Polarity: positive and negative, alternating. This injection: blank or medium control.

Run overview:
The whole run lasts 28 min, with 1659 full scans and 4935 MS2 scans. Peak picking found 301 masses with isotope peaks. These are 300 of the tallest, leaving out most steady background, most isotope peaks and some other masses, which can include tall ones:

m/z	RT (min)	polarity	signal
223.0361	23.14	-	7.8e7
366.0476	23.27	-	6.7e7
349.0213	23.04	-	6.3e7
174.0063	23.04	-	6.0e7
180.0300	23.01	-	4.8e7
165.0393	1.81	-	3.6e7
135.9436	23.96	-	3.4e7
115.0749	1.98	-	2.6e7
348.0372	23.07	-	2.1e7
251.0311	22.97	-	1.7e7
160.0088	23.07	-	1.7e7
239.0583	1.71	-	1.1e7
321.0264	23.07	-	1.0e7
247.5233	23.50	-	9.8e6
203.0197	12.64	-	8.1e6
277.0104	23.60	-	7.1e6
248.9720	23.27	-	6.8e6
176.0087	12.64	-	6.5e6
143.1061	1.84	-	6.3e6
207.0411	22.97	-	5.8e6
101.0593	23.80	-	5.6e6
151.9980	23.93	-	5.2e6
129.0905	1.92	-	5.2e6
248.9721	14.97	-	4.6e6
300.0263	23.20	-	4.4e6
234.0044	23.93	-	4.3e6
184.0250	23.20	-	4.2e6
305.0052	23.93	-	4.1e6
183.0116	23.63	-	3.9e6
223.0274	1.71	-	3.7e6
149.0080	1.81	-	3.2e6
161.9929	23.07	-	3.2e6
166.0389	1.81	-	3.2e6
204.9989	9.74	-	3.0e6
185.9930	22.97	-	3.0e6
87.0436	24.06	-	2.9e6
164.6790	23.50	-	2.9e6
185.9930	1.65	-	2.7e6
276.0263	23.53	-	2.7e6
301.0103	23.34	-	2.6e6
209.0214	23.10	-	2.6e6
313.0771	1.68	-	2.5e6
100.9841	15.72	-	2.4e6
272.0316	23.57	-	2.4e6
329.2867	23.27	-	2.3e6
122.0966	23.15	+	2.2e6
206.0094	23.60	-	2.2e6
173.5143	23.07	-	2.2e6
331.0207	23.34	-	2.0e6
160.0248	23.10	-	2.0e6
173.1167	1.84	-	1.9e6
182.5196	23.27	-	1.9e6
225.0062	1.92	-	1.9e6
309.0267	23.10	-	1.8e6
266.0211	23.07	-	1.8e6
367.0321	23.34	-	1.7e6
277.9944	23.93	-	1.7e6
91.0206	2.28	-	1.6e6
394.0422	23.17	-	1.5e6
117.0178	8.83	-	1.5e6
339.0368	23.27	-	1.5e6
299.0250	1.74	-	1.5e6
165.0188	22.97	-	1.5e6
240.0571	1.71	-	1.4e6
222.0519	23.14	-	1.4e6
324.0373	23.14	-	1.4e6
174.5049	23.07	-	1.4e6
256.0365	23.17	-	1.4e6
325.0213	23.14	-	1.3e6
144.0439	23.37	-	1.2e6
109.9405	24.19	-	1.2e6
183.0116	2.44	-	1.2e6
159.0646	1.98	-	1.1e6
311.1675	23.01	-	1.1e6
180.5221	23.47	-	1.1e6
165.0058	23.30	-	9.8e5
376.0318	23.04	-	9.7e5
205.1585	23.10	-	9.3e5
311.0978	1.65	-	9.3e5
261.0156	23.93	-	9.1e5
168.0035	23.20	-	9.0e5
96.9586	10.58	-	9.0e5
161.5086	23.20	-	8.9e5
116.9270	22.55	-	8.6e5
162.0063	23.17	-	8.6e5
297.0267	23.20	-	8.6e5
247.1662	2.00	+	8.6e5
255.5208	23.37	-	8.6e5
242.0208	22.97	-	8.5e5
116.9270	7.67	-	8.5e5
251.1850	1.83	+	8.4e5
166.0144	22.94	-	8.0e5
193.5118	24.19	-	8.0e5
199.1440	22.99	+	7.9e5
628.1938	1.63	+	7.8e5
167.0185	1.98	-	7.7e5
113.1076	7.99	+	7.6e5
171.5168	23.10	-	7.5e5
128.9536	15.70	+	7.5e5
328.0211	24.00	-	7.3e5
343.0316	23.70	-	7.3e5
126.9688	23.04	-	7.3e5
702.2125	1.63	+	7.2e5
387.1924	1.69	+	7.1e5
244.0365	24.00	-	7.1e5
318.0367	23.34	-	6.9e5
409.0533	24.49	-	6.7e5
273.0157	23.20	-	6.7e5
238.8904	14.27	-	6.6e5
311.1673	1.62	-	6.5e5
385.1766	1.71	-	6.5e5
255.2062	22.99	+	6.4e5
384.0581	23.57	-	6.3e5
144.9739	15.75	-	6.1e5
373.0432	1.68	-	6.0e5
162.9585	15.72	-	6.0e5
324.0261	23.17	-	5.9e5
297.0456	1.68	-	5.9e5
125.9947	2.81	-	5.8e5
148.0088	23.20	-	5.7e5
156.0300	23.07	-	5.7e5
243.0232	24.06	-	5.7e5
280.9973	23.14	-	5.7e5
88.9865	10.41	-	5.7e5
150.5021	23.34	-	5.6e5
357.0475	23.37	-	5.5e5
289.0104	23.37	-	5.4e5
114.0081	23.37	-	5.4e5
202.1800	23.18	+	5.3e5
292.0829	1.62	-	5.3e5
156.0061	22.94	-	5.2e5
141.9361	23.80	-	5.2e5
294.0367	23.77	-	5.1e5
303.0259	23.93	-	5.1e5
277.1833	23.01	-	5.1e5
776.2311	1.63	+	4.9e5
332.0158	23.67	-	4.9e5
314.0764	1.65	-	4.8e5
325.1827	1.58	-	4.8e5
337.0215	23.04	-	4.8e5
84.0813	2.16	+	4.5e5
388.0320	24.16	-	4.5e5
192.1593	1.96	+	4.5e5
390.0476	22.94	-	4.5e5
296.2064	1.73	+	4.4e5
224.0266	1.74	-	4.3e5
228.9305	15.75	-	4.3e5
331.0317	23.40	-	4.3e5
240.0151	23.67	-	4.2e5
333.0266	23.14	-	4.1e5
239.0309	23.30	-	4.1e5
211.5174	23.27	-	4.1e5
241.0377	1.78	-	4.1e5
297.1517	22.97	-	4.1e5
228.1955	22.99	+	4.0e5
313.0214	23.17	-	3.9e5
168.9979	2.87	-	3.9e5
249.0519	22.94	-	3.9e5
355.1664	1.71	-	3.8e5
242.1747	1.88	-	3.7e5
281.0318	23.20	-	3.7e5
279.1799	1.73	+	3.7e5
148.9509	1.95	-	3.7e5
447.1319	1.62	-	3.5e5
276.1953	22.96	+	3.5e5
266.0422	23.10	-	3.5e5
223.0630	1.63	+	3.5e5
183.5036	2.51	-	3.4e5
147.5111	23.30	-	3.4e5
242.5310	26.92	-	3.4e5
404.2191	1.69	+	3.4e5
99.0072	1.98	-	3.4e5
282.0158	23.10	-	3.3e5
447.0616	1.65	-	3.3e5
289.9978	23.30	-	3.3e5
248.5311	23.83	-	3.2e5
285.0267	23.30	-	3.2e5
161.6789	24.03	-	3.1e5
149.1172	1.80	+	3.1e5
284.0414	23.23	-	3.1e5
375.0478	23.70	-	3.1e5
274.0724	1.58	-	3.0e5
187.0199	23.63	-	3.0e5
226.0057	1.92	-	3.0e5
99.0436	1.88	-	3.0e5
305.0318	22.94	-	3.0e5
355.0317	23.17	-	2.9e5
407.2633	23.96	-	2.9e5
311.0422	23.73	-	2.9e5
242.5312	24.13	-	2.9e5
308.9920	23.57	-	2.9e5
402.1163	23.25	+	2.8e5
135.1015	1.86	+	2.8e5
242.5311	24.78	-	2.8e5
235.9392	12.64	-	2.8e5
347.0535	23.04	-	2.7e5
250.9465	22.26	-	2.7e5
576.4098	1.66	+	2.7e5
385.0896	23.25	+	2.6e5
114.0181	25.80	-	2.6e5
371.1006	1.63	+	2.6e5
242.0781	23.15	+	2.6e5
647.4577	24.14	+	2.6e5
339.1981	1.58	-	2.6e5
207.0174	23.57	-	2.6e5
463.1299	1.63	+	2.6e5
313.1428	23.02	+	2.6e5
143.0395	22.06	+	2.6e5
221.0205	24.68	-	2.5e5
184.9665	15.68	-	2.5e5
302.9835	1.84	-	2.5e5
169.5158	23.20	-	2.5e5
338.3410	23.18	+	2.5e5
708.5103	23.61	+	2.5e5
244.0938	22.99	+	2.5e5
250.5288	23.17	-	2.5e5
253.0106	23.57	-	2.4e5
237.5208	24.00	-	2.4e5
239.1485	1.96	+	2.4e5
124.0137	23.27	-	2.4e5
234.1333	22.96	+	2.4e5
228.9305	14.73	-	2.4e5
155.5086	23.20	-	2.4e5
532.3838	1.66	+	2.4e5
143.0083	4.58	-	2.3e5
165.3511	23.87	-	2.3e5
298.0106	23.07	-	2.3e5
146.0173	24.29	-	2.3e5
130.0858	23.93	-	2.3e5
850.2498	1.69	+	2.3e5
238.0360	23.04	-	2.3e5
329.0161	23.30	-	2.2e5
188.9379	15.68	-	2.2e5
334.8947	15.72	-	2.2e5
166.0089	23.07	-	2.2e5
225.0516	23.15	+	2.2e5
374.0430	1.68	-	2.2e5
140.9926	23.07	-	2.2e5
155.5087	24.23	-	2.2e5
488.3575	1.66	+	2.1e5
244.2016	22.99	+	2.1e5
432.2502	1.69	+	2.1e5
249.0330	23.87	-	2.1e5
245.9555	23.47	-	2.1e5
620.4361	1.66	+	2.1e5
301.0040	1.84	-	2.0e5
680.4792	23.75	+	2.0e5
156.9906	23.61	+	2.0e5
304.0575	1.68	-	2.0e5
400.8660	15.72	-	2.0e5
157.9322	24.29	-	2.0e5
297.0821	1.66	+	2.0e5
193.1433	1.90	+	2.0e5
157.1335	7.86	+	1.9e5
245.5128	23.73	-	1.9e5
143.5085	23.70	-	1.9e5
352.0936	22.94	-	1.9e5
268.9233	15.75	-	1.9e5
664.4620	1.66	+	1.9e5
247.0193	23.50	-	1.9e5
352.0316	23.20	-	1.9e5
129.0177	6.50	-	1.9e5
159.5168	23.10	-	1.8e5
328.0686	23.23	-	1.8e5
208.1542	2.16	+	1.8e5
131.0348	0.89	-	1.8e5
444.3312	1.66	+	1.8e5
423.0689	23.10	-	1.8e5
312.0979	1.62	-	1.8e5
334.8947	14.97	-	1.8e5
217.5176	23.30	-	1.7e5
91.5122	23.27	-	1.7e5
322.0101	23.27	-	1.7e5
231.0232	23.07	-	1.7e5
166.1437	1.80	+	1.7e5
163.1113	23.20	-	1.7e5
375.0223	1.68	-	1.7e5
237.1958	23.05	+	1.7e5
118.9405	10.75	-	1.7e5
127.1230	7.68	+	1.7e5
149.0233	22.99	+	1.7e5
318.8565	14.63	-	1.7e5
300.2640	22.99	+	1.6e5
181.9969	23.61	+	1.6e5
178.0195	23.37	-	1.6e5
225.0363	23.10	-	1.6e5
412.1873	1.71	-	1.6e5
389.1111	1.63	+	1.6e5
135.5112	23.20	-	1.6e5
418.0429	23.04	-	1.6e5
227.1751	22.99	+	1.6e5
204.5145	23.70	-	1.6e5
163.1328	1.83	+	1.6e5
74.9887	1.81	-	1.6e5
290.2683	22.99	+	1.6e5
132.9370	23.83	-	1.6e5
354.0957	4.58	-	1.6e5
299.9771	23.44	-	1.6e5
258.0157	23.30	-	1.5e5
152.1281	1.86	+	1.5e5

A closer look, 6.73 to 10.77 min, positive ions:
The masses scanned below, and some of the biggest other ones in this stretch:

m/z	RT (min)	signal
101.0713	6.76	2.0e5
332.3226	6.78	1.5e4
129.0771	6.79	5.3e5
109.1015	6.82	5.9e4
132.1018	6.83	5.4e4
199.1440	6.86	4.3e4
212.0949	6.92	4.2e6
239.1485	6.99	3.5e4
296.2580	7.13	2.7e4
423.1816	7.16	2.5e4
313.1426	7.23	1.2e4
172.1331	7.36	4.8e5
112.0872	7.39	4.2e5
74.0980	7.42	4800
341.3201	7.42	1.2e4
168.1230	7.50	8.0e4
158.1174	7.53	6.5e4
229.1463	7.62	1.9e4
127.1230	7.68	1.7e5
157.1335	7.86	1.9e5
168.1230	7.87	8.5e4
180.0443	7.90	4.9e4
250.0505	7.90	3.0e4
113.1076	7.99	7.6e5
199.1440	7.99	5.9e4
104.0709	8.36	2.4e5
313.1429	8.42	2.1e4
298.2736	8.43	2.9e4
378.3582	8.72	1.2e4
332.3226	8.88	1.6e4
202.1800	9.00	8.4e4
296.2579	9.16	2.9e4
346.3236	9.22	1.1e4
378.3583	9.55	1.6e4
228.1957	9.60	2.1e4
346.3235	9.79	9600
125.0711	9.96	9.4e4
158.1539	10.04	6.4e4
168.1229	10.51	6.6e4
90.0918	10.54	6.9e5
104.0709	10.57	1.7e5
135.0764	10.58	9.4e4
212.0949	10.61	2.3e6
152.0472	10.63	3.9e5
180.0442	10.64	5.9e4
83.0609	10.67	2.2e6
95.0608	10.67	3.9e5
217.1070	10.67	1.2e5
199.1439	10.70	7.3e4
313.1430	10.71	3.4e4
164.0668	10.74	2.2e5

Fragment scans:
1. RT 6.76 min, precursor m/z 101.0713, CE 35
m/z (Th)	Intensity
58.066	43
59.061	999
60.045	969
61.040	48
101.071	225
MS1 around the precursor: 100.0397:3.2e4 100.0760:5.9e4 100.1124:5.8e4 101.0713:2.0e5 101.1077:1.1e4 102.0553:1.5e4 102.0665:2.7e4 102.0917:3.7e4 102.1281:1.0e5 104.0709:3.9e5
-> Composition C4H9N2O+; not identified further. Confidence 1.00.
Peaks:
- 58.066: C3H8N+ (HNCO lost)
- 59.061: C2H7N2+ (C2H2O lost)
- 60.045: C2H6NO+ (C2H3N lost)
- 101.071: C4H9N2O+ (precursor)

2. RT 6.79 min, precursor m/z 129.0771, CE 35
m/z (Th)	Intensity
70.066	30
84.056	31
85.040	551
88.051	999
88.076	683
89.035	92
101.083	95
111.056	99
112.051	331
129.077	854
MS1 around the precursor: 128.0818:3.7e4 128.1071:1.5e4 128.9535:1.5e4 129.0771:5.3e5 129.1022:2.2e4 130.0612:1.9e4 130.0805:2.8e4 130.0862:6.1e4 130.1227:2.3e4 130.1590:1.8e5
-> Composition C4H9N4O+; not identified further. Confidence 0.96. Class: Carboxylic acids and derivatives.
Peaks:
- 85.040: C3H5N2O+ (CH4N2 lost)
- 112.051: C4H6N3O+ (NH3 lost)
- 129.077: C4H9N4O+ (precursor)

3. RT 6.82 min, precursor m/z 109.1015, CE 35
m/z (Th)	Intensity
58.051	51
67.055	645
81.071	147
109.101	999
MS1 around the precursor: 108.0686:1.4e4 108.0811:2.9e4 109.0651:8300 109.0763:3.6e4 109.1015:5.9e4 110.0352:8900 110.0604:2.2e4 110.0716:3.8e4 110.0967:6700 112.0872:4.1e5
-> Composition C8H13+; not identified further. Confidence 0.92.
Peaks:
- 67.055: C5H7+ (C3H6 lost)
- 81.071: C6H9+ (C2H4 lost)
- 109.101: C8H13+ (precursor)

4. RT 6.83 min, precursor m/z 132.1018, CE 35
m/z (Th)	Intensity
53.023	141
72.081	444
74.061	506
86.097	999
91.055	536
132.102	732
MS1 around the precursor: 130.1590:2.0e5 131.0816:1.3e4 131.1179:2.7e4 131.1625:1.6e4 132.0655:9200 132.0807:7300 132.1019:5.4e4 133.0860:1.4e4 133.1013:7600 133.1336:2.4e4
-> Ion C6H14NO2+, likely [M+H]+ of C6H13NO2; structure open. Confidence 0.73. Class: Carboxylic acids and derivatives.
Peaks:
- 72.081: C4H10N+ (C2H4O2 lost)
- 74.061: C3H8NO+ (C3H6O lost)
- 86.097: C5H12N+ (CH2O2 lost)
- 132.102: C6H14NO2+ (precursor)
Ranked candidates for C6H13NO2 [M+H]+:
- Leucine, CC(C)CC(N)C(=O)O (0.26)
- Norleucine, CCCCC(N)C(=O)O (0.03)
- Isoleucine, CCC(C)C(N)C(=O)O (0.03)
- other (0.68)

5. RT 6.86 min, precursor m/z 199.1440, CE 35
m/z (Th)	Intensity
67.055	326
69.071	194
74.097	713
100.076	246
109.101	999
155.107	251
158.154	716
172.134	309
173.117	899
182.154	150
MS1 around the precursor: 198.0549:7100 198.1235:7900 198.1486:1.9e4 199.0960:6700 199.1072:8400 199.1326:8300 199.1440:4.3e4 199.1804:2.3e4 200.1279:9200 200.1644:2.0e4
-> Composition C10H19N2O2+; not identified further. Confidence 0.96.
Peaks:
- 67.055: C5H7+ (C5H12N2O2 lost)
- 69.071: C5H9+ (C5H10N2O2 lost)
- 74.097: C4H12N+ (C6H7NO2 lost)
- 100.076: C5H10NO+ (C5H9NO lost)
- 109.101: C8H13+ (C2H6N2O2 lost)
- 155.107: C9H15O2+ (CH4N2 lost)
- 172.134: C9H18NO2+ (HCN lost)

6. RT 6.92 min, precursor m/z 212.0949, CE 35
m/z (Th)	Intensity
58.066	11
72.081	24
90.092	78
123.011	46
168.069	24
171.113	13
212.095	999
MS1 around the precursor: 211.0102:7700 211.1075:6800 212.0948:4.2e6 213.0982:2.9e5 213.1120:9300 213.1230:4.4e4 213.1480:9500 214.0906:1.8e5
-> Composition C7H18NO4S+; not identified further. Confidence 1.00. Class: Organic sulfonic acids and derivatives.
Peaks:
- 58.066: C3H8N+ (C4H10O4S lost)
- 72.081: C4H10N+ (C3H8O4S lost)
- 90.092: C4H12NO+ (C3H6O3S lost)
- 123.011: C3H7O3S+ (C4H11NO lost)
- 168.069: C5H14NO3S+ (C2H4O lost)
- 212.095: C7H18NO4S+ (precursor)

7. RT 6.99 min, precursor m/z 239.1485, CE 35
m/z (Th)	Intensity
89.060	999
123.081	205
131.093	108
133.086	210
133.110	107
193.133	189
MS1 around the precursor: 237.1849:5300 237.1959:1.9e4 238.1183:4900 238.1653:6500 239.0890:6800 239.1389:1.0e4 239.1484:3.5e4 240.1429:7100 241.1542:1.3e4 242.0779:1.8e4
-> Ion C10H23O6+, likely [M+H]+ of C10H22O6; structure open. Confidence 0.96. Class: Organooxygen compounds.
Peaks:
- 89.060: C4H9O2+ (C6H14O4 lost)
- 123.081: C8H11O+
- 133.086: C6H13O3+ (C4H10O3 lost)

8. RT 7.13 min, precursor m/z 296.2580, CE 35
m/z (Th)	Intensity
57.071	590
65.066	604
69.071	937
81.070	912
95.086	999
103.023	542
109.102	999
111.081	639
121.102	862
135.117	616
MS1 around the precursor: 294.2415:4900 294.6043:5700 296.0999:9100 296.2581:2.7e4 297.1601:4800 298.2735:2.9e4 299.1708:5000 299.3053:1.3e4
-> Ion formula probably C18H34NO2+. Confidence 0.79.
Peaks:
- 57.071: C4H9+
- 69.071: C5H9+
- 81.070: C6H9+
- 95.086: C7H11+
- 109.102: C8H13+ (C10H21NO2 lost)
- 111.081: C7H11O+ (C11H23NO lost)
- 121.102: C9H13+ (C9H21NO2 lost)
- 135.117: C10H15+ (C8H19NO2 lost)

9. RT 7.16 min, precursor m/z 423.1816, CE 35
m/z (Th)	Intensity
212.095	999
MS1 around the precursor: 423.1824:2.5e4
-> Ion formula probably C14H35N2O8S2+. This ion alone may not settle the call. Confidence 0.74.

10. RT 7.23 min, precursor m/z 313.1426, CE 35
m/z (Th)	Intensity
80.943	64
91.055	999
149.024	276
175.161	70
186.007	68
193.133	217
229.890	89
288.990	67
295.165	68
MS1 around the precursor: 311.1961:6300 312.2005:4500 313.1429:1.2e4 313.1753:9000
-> [M+H]+ of C19H20O4; a weak lead is Benzyl butyl phthalate, CCCCOC(=O)c1ccccc1C(=O)OCc1ccccc1 or something close to it. This spectrum alone may not be enough to confirm it. Confidence 0.50.
Peaks:
- 91.055: C7H7+
- 149.024: C8H5O3+ (C11H16O lost)

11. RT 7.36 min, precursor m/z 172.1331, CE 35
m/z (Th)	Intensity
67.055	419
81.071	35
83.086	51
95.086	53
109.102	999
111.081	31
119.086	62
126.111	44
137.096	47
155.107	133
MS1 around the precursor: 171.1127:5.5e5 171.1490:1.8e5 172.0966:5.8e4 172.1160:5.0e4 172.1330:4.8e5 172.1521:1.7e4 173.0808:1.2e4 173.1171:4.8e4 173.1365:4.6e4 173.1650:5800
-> Composition C9H18NO2+; not identified further. Confidence 1.00.
Peaks:
- 67.055: C5H7+ (C4H11NO2 lost)
- 83.086: C6H11+ (C3H7NO2 lost)
- 95.086: C7H11+ (C2H7NO2 lost)
- 109.102: C8H13+ (CH5NO2 lost)
- 119.086: C9H11+ (2 H2O + NH3 lost)
- 137.096: C9H13O+ (H2O + NH3 lost)
- 155.107: C9H15O2+ (NH3 lost)

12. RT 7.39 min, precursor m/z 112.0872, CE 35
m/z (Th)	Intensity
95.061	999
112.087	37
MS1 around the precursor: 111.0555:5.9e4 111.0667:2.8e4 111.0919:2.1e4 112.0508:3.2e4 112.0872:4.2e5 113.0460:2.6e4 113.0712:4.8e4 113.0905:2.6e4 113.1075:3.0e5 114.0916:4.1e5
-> Ion formula probably C5H10N3+. This ion alone may not settle the call. Confidence 0.79.
Peaks:
- 95.061: C5H7N2+ (NH3 lost)
- 112.087: C5H10N3+ (precursor)

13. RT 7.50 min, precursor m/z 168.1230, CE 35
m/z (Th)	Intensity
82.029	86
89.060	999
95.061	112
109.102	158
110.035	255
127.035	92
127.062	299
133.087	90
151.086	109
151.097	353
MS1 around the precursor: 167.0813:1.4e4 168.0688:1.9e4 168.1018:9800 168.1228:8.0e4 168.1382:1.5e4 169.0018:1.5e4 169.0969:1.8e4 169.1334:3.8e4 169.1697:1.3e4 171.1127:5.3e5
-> Ion C6H18NO4+, likely [M+NH4]+ of C6H14O4; structure open. Confidence 0.95. Class: Organooxygen compounds.
Peaks:
- 89.060: C4H9O2+
- 133.087: C6H13O3+ (H2O + NH3 lost)
- 151.097: C6H15O4+ (NH3 lost)
Ranked candidates for C6H14O4 [M+NH4]+:
- Triethylene glycol, OCCOCCOCCO (0.50)
- other (0.50)

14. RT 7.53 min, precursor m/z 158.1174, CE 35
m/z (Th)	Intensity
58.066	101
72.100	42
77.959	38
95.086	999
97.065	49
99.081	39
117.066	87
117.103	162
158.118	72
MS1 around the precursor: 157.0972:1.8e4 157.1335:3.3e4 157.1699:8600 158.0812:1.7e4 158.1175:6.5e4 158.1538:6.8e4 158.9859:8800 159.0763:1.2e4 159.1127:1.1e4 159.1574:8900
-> Composition C8H16NO2+; not identified further. Confidence 1.00.
Peaks:
- 95.086: C7H11+ (CH5NO2 lost)
- 97.065: C6H9O+ (C2H7NO lost)
- 158.118: C8H16NO2+ (precursor)
Ranked candidates for C8H15NO2 [M+H]+:
- tranexamic acid, NCC1CCC(C(=O)O)CC1 (0.25)
- other (0.75)

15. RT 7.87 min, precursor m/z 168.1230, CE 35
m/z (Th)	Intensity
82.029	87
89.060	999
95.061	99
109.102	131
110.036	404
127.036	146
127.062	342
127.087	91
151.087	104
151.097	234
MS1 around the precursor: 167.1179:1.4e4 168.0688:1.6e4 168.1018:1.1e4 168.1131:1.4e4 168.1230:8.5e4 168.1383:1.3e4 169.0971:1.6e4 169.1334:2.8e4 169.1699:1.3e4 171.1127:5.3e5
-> Ion C6H18NO4+, likely [M+NH4]+ of C6H14O4; structure open. Confidence 0.96. Class: Organooxygen compounds.
Peaks:
- 89.060: C4H9O2+
- 151.097: C6H15O4+ (NH3 lost)
Ranked candidates for C6H14O4 [M+NH4]+:
- Triethylene glycol, OCCOCCOCCO (0.51)
- other (0.49)

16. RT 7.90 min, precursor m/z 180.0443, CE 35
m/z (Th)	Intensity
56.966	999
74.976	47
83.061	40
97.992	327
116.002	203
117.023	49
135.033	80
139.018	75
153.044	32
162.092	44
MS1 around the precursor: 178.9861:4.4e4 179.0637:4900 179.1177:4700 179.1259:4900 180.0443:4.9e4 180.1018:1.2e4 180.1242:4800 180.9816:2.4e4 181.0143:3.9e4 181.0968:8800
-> Reads as calcium adduct ion (CaC6H10N3O+). Confidence 0.90.

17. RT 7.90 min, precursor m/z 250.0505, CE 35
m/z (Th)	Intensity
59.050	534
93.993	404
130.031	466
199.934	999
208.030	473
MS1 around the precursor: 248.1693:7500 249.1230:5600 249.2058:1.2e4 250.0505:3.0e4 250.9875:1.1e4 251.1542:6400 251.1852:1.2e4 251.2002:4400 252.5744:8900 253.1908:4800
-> Ion formula probably C7H17KNO4S+. This ion alone may not settle the call. Some main peaks are unassigned, so the spectrum may be mixed.

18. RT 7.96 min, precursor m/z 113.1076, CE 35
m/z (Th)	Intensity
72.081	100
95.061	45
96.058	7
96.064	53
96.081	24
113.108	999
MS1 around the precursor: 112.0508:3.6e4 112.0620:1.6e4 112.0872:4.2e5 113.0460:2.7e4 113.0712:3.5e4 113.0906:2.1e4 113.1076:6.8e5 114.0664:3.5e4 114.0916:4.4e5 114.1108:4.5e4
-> Composition C6H13N2+; not identified further. Confidence 1.00.
Peaks:
- 72.081: C4H10N+ (C2H3N lost)
- 96.081: C6H10N+ (NH3 lost)
- 113.108: C6H13N2+ (precursor)

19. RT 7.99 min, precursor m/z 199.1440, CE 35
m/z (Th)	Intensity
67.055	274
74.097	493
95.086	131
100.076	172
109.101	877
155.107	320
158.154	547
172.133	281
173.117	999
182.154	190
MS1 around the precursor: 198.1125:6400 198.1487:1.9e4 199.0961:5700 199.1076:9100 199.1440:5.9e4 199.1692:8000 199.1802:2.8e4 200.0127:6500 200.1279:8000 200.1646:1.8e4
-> Composition C10H19N2O2+; not identified further. Confidence 0.96.
Peaks:
- 67.055: C5H7+ (C5H12N2O2 lost)
- 74.097: C4H12N+ (C6H7NO2 lost)
- 95.086: C7H11+ (C3H8N2O2 lost)
- 100.076: C5H10NO+ (C5H9NO lost)
- 109.101: C8H13+ (C2H6N2O2 lost)
- 155.107: C9H15O2+ (CH4N2 lost)
- 172.133: C9H18NO2+ (HCN lost)

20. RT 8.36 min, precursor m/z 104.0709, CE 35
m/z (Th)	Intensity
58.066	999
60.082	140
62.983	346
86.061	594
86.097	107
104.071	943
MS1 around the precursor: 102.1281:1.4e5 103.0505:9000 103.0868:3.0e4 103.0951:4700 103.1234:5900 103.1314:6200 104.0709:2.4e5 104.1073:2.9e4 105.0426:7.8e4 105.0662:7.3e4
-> Ion C4H10NO2+, likely [M+H]+ of C4H9NO2; structure open. Confidence 0.71.
Peaks:
- 58.066: C3H8N+ (CH2O2 lost)
- 60.082: C3H10N+ (CO2 lost)
- 86.061: C4H8NO+ (H2O lost)
- 104.071: C4H10NO2+ (precursor)

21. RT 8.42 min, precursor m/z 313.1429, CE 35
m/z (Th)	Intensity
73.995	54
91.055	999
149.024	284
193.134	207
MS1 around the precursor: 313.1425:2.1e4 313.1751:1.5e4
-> [M+H]+ of C19H20O4; probably Benzyl butyl phthalate, CCCCOC(=O)c1ccccc1C(=O)OCc1ccccc1 or a near isomer. Confidence 0.86. Class: Benzene and substituted derivatives.
Peaks:
- 91.055: C7H7+
- 149.024: C8H5O3+ (C11H16O lost)

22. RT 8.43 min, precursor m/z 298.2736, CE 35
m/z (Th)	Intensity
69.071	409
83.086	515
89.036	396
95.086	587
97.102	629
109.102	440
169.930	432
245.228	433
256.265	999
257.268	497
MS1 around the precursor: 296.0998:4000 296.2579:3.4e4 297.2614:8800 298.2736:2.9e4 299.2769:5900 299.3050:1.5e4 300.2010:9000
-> Ion formula probably C18H36NO2+. Confidence 0.90.
Peaks:
- 69.071: C5H9+
- 83.086: C6H11+
- 95.086: C7H11+
- 97.102: C7H13+
- 109.102: C8H13+ (C10H23NO2 lost)
- 245.228: C18H29+ (2 H2O + NH3 lost)
- 256.265: C16H34NO+ (C2H2O lost)

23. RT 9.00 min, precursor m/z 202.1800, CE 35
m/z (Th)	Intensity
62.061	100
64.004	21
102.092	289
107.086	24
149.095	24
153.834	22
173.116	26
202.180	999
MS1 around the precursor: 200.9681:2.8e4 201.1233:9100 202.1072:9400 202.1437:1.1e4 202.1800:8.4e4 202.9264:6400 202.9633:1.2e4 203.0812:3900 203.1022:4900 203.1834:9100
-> Composition C11H24NO2+; not identified further. Confidence 0.99.
Peaks:
- 62.061: C2H8NO+ (C9H16O lost)
- 102.092: C5H12NO+ (C6H12O lost)
- 107.086: C8H11+
- 202.180: C11H24NO2+ (precursor)

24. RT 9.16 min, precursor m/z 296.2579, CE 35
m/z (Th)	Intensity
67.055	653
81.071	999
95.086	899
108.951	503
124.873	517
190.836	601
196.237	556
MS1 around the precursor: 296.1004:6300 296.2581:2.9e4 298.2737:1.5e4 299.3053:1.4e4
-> Ion formula probably C18H34NO2+. Confidence 0.84.
Peaks:
- 67.055: C5H7+
- 81.071: C6H9+
- 95.086: C7H11+

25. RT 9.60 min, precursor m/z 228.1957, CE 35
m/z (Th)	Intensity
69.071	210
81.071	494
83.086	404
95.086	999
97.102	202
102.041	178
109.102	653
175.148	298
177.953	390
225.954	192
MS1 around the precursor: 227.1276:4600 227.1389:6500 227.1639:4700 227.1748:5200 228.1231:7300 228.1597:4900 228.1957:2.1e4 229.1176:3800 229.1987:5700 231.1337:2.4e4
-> Composition C13H26NO2+; not identified further. This scan alone may not settle the call. Confidence 0.97.
Peaks:
- 69.071: C5H9+ (C8H17NO2 lost)
- 81.071: C6H9+ (C7H17NO2 lost)
- 83.086: C6H11+ (C7H15NO2 lost)
- 95.086: C7H11+ (C6H15NO2 lost)
- 97.102: C7H13+ (C6H13NO2 lost)
- 109.102: C8H13+ (C5H13NO2 lost)
- 175.148: C13H19+ (2 H2O + NH3 lost)

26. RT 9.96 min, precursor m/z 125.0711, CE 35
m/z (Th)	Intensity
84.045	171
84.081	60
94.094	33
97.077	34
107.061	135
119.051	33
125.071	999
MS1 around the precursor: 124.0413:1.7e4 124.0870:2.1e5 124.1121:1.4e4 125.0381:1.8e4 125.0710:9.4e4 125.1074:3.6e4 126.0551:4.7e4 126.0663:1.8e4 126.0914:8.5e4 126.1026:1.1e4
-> Composition C6H9N2O+; not identified further. Confidence 1.00.
Peaks:
- 84.045: C4H6NO+ (C2H3N lost)
- 97.077: C5H9N2+ (CO lost)
- 107.061: C6H7N2+ (H2O lost)
- 125.071: C6H9N2O+ (precursor)

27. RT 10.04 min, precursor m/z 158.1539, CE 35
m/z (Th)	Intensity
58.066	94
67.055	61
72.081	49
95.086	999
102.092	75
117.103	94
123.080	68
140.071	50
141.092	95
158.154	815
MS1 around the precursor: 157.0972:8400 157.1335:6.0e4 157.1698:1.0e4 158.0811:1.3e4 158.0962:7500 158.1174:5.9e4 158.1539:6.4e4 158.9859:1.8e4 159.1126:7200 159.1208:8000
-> Composition C9H20NO+; not identified further. Confidence 0.92.
Peaks:
- 58.066: C3H8N+ (C6H12O lost)
- 67.055: C5H7+
- 72.081: C4H10N+ (C5H10O lost)
- 95.086: C7H11+
- 102.092: C5H12NO+ (C4H8 lost)
- 158.154: C9H20NO+ (precursor)

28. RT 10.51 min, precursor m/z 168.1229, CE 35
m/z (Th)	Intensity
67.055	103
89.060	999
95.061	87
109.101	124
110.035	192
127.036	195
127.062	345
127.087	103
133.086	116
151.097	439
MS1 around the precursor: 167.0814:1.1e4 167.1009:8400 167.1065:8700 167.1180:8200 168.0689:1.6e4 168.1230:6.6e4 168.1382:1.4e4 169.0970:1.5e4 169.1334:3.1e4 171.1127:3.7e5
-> Tentatively Triethylene glycol, OCCOCCOCCO (C6H14O4, [M+NH4]+). Confidence 0.69. Class: Organooxygen compounds.
Peaks:
- 67.055: C5H7+
- 89.060: C4H9O2+
- 133.086: C6H13O3+ (H2O + NH3 lost)
- 151.097: C6H15O4+ (NH3 lost)
Ranked candidates for C6H14O4 [M+NH4]+:
- Triethylene glycol, OCCOCCOCCO (0.69)
- 1-[1-(1-hydroxyethoxy)ethoxy]ethanol, CC(O)OC(C)OC(C)O (0.05)
- other (0.26)

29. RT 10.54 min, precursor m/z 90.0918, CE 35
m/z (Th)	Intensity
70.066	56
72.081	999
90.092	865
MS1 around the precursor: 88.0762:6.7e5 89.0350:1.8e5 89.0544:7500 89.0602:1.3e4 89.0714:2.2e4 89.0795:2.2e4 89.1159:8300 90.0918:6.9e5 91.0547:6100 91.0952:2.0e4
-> [M+H]+ of C4H11NO; a weak lead is Dimethylethanolamine, CN(C)CCO or something close to it. Confidence 0.52. Class: Organonitrogen compounds.
Peaks:
- 72.081: C4H10N+ (H2O lost)
- 90.092: C4H12NO+ (precursor)
Ranked candidates for C4H11NO [M+H]+:
- Dimethylethanolamine, CN(C)CCO (0.23)
- other (0.77)

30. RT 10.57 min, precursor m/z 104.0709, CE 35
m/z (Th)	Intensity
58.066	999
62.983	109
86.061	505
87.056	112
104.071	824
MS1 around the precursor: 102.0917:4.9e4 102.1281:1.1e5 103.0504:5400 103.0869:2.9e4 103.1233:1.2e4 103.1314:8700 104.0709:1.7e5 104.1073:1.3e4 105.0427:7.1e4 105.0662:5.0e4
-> Ion C4H10NO2+, likely [M+H]+ of C4H9NO2; structure open. Confidence 0.70.
Peaks:
- 58.066: C3H8N+ (CH2O2 lost)
- 86.061: C4H8NO+ (H2O lost)
- 104.071: C4H10NO2+ (precursor)
Ranked candidates for C4H9NO2 [M+H]+:
- azetidin-1-ylmethanediol, OC(O)N1CCC1 (0.08)
- 3-amino-1-hydroxybutan-2-one, CC(N)C(=O)CO (0.06)
- other (0.86)

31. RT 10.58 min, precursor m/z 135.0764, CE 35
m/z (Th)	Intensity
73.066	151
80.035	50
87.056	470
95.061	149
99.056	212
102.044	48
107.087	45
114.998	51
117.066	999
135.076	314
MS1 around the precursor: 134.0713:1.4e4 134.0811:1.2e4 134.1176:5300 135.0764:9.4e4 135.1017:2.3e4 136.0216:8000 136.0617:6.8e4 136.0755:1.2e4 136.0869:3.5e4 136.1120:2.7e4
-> Ion C4H11N2O3+, likely [M+H]+ of C4H10N2O3; structure open. Confidence 0.71.
Peaks:
- 80.035: CH6NO3+ (C3H5N lost)
- 87.056: C3H7N2O+ (CH4O2 lost)
- 99.056: C4H7N2O+ (2 H2O lost)
- 117.066: C4H9N2O2+ (H2O lost)
- 135.076: C4H11N2O3+ (precursor)

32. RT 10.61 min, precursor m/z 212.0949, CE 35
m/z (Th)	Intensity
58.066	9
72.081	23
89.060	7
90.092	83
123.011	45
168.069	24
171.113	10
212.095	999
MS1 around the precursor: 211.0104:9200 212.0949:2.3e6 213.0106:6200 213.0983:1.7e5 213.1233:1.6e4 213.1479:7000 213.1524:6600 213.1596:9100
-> Composition C7H18NO4S+; not identified further. Confidence 1.00. Class: Organic sulfonic acids and derivatives.
Peaks:
- 58.066: C3H8N+ (C4H10O4S lost)
- 72.081: C4H10N+ (C3H8O4S lost)
- 89.060: C4H9O2+ (C3H9NO2S lost)
- 90.092: C4H12NO+ (C3H6O3S lost)
- 123.011: C3H7O3S+ (C4H11NO lost)
- 168.069: C5H14NO3S+ (C2H4O lost)
- 212.095: C7H18NO4S+ (precursor)

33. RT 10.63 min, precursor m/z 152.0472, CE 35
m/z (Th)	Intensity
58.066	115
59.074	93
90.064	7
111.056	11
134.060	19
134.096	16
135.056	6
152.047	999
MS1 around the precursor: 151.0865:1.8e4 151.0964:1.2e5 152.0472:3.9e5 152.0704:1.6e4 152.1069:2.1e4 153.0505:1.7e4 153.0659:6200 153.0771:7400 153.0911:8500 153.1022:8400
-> Tentatively Caprolactam, OC1=NCCCCC1 (C6H11NO, [M+K]+). This ion alone may not settle the call. Confidence 0.63.
Peaks:
- 58.066: C3H8N+ (C3H3KO lost)
- 152.047: C6H11KNO+ (precursor)

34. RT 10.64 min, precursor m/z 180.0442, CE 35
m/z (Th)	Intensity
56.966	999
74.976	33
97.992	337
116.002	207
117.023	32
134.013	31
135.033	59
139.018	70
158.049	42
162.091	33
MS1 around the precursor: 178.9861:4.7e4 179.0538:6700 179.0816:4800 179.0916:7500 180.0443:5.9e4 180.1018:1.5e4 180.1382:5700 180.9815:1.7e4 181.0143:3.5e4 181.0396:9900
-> Reads as calcium adduct ion (CaC6H10N3O+). Confidence 0.90.

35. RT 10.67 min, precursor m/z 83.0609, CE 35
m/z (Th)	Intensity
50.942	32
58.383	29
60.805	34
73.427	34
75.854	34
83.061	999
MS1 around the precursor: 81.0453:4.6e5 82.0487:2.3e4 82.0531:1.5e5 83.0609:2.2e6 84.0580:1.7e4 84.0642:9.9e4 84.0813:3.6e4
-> Ion formula probably C4H7N2+. This ion alone may not settle the call.

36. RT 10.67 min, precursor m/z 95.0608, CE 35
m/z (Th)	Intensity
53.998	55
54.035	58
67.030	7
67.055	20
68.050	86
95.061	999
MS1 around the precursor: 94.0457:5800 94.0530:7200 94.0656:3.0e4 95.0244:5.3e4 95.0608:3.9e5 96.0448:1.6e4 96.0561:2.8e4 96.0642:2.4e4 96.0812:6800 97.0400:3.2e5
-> Composition C5H7N2+; not identified further. Confidence 1.00.
Peaks:
- 54.035: C3H4N+ (C2H3N lost)
- 67.030: C3H3N2+ (C2H4 lost)
- 68.050: C4H6N+ (HCN lost)
- 95.061: C5H7N2+ (precursor)

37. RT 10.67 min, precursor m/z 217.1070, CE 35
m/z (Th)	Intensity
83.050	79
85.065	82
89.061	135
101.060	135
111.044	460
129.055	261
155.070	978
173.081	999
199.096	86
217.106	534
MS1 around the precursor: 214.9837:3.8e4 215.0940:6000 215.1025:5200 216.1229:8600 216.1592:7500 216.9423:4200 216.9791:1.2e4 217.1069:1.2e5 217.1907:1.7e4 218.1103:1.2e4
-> Ion formula probably C10H17O5+. This spectrum alone may not be enough to confirm it. Confidence 0.68.
Peaks:
- 83.050: C5H7O+ (C5H10O4 lost)
- 85.065: C5H9O+ (C5H8O4 lost)
- 89.061: C4H9O2+ (C6H8O3 lost)
- 101.060: C5H9O2+ (C5H8O3 lost)
- 111.044: C6H7O2+ (C4H10O3 lost)
- 129.055: C6H9O3+ (C4H8O2 lost)
- 155.070: C8H11O3+ (C2H6O2 lost)
- 173.081: C8H13O4+ (C2H4O lost)
- 199.096: C10H15O4+ (H2O lost)
- 217.106: C10H17O5+ (precursor)
Ranked candidates:
- bis(2-hydroxyethyl) hexanedioate, O=C(CCCCC(=O)OCCO)OCCO as [M+H-H2O]+ (0.09)
- Lactone G (AA-DEG), O=C1CCCCC(=O)OCCOCCO1 as [M+H]+ (0.09)
- 6-[2-(2-hydroxyethoxy)ethoxy]-6-oxohexanoic acid, O=C(O)CCCCC(=O)OCCOCCO as [M+H-H2O]+ (0.06)
- other (0.76)

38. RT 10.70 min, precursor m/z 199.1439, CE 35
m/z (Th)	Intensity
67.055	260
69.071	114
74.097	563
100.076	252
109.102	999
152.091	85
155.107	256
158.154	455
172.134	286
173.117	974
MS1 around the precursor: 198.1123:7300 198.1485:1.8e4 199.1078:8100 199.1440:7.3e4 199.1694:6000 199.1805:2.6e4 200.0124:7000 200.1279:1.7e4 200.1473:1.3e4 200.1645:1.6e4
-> Composition C10H19N2O2+; not identified further. Confidence 0.96.
Peaks:
- 67.055: C5H7+ (C5H12N2O2 lost)
- 69.071: C5H9+ (C5H10N2O2 lost)
- 74.097: C4H12N+ (C6H7NO2 lost)
- 100.076: C5H10NO+ (C5H9NO lost)
- 109.102: C8H13+ (C2H6N2O2 lost)
- 155.107: C9H15O2+ (CH4N2 lost)
- 172.134: C9H18NO2+ (HCN lost)

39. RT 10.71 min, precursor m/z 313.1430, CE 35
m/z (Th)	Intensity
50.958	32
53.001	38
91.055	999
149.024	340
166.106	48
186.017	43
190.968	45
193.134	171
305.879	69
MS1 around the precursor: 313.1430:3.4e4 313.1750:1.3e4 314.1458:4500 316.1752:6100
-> [M+H]+ of C19H20O4; probably Benzyl butyl phthalate, CCCCOC(=O)c1ccccc1C(=O)OCc1ccccc1 or a near isomer. Confidence 0.85. Class: Benzene and substituted derivatives.
Peaks:
- 91.055: C7H7+
- 149.024: C8H5O3+ (C11H16O lost)

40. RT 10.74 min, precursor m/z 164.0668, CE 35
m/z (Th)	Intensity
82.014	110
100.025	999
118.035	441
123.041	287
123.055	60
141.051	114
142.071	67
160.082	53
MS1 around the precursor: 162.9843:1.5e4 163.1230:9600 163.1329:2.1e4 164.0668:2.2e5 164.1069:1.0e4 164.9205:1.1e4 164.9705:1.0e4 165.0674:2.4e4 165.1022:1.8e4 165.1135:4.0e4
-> Reads as magnesium adduct ion (MgC6H10N3O+). Confidence 0.56.

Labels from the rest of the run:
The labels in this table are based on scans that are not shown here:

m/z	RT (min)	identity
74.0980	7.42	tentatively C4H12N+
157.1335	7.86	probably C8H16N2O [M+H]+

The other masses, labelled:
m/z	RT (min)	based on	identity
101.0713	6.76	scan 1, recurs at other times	C4H9N2O+ (perhaps background, or a peak's tail)
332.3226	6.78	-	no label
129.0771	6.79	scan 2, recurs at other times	C4H9N4O+ (perhaps background, or a peak's tail)
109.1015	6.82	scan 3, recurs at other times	C8H13+ (perhaps background, or a peak's tail)
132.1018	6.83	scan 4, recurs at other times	probably C6H13NO2 [M+H]+ (perhaps background, or a peak's tail)
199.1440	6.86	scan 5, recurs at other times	C10H19N2O2+ (perhaps background, or a peak's tail)
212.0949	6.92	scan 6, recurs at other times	C7H18NO4S+ (perhaps background, or a peak's tail)
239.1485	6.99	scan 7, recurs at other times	probably C10H22O6 [M+H]+ (perhaps background, or a peak's tail)
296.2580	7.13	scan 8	tentatively C18H34NO2+
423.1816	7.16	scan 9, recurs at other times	tentatively C14H35N2O8S2+ (perhaps background, or a peak's tail)
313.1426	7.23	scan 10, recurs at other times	tentatively Benzyl butyl phthalate or an isomer, C19H20O4 [M+H]+, usually a lab contaminant (perhaps background, or a peak's tail)
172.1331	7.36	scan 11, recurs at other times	C9H18NO2+ (perhaps background, or a peak's tail)
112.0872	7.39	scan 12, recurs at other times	tentatively C5H10N3+ (perhaps background, or a peak's tail)
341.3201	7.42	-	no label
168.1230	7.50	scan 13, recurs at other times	probably C6H14O4 [M+NH4]+ (perhaps background, or a peak's tail)
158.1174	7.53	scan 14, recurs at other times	C8H16NO2+ (perhaps background, or a peak's tail)
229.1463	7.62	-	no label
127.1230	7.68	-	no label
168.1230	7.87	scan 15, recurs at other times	probably C6H14O4 [M+NH4]+ (perhaps background, or a peak's tail)
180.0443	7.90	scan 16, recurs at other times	probably a calcium adduct ion (perhaps background, or a peak's tail)
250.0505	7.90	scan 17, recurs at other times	tentatively C7H17KNO4S+ (the spectrum may be mixed) (perhaps background, or a peak's tail)
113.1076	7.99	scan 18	C6H13N2+
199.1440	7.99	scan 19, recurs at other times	C10H19N2O2+ (perhaps background, or a peak's tail)
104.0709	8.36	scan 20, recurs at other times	probably C4H9NO2 [M+H]+ (perhaps background, or a peak's tail)
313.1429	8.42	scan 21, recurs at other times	likely Benzyl butyl phthalate or an isomer, C19H20O4 [M+H]+, usually a lab contaminant (perhaps background, or a peak's tail)
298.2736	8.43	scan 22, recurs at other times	tentatively C18H36NO2+ (perhaps background, or a peak's tail)
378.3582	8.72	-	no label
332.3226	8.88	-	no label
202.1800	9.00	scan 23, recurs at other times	C11H24NO2+ (perhaps background, or a peak's tail)
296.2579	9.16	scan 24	tentatively C18H34NO2+
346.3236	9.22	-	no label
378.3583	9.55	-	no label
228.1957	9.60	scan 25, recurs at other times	probably C13H26NO2+ (perhaps background, or a peak's tail)
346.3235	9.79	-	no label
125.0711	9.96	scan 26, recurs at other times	C6H9N2O+ (perhaps background, or a peak's tail)
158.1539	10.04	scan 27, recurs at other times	C9H20NO+ (perhaps background, or a peak's tail)
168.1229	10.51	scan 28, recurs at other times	tentatively Triethylene glycol, C6H14O4 [M+NH4]+, usually a lab contaminant (perhaps background, or a peak's tail)
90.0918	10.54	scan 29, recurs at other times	tentatively Dimethylethanolamine or an isomer, C4H11NO [M+H]+ (perhaps background, or a peak's tail)
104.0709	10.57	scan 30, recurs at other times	probably C4H9NO2 [M+H]+ (perhaps background, or a peak's tail)
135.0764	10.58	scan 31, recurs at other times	probably C4H10N2O3 [M+H]+ (perhaps background, or a peak's tail)
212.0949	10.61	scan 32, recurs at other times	C7H18NO4S+ (perhaps background, or a peak's tail)
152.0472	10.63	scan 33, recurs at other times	tentatively Caprolactam, C6H11NO [M+K]+, usually a lab contaminant (perhaps background, or a peak's tail)
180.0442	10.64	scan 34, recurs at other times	probably a calcium adduct ion (perhaps background, or a peak's tail)
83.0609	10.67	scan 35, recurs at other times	tentatively C4H7N2+ (perhaps background, or a peak's tail)
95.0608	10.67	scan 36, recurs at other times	C5H7N2+ (perhaps background, or a peak's tail)
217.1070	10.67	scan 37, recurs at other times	tentatively C10H17O5+ (perhaps background, or a peak's tail)
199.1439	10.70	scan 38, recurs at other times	C10H19N2O2+ (perhaps background, or a peak's tail)
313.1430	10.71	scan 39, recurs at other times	likely Benzyl butyl phthalate or an isomer, C19H20O4 [M+H]+, usually a lab contaminant (perhaps background, or a peak's tail)
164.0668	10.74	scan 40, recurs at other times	probably a magnesium adduct ion (perhaps background, or a peak's tail)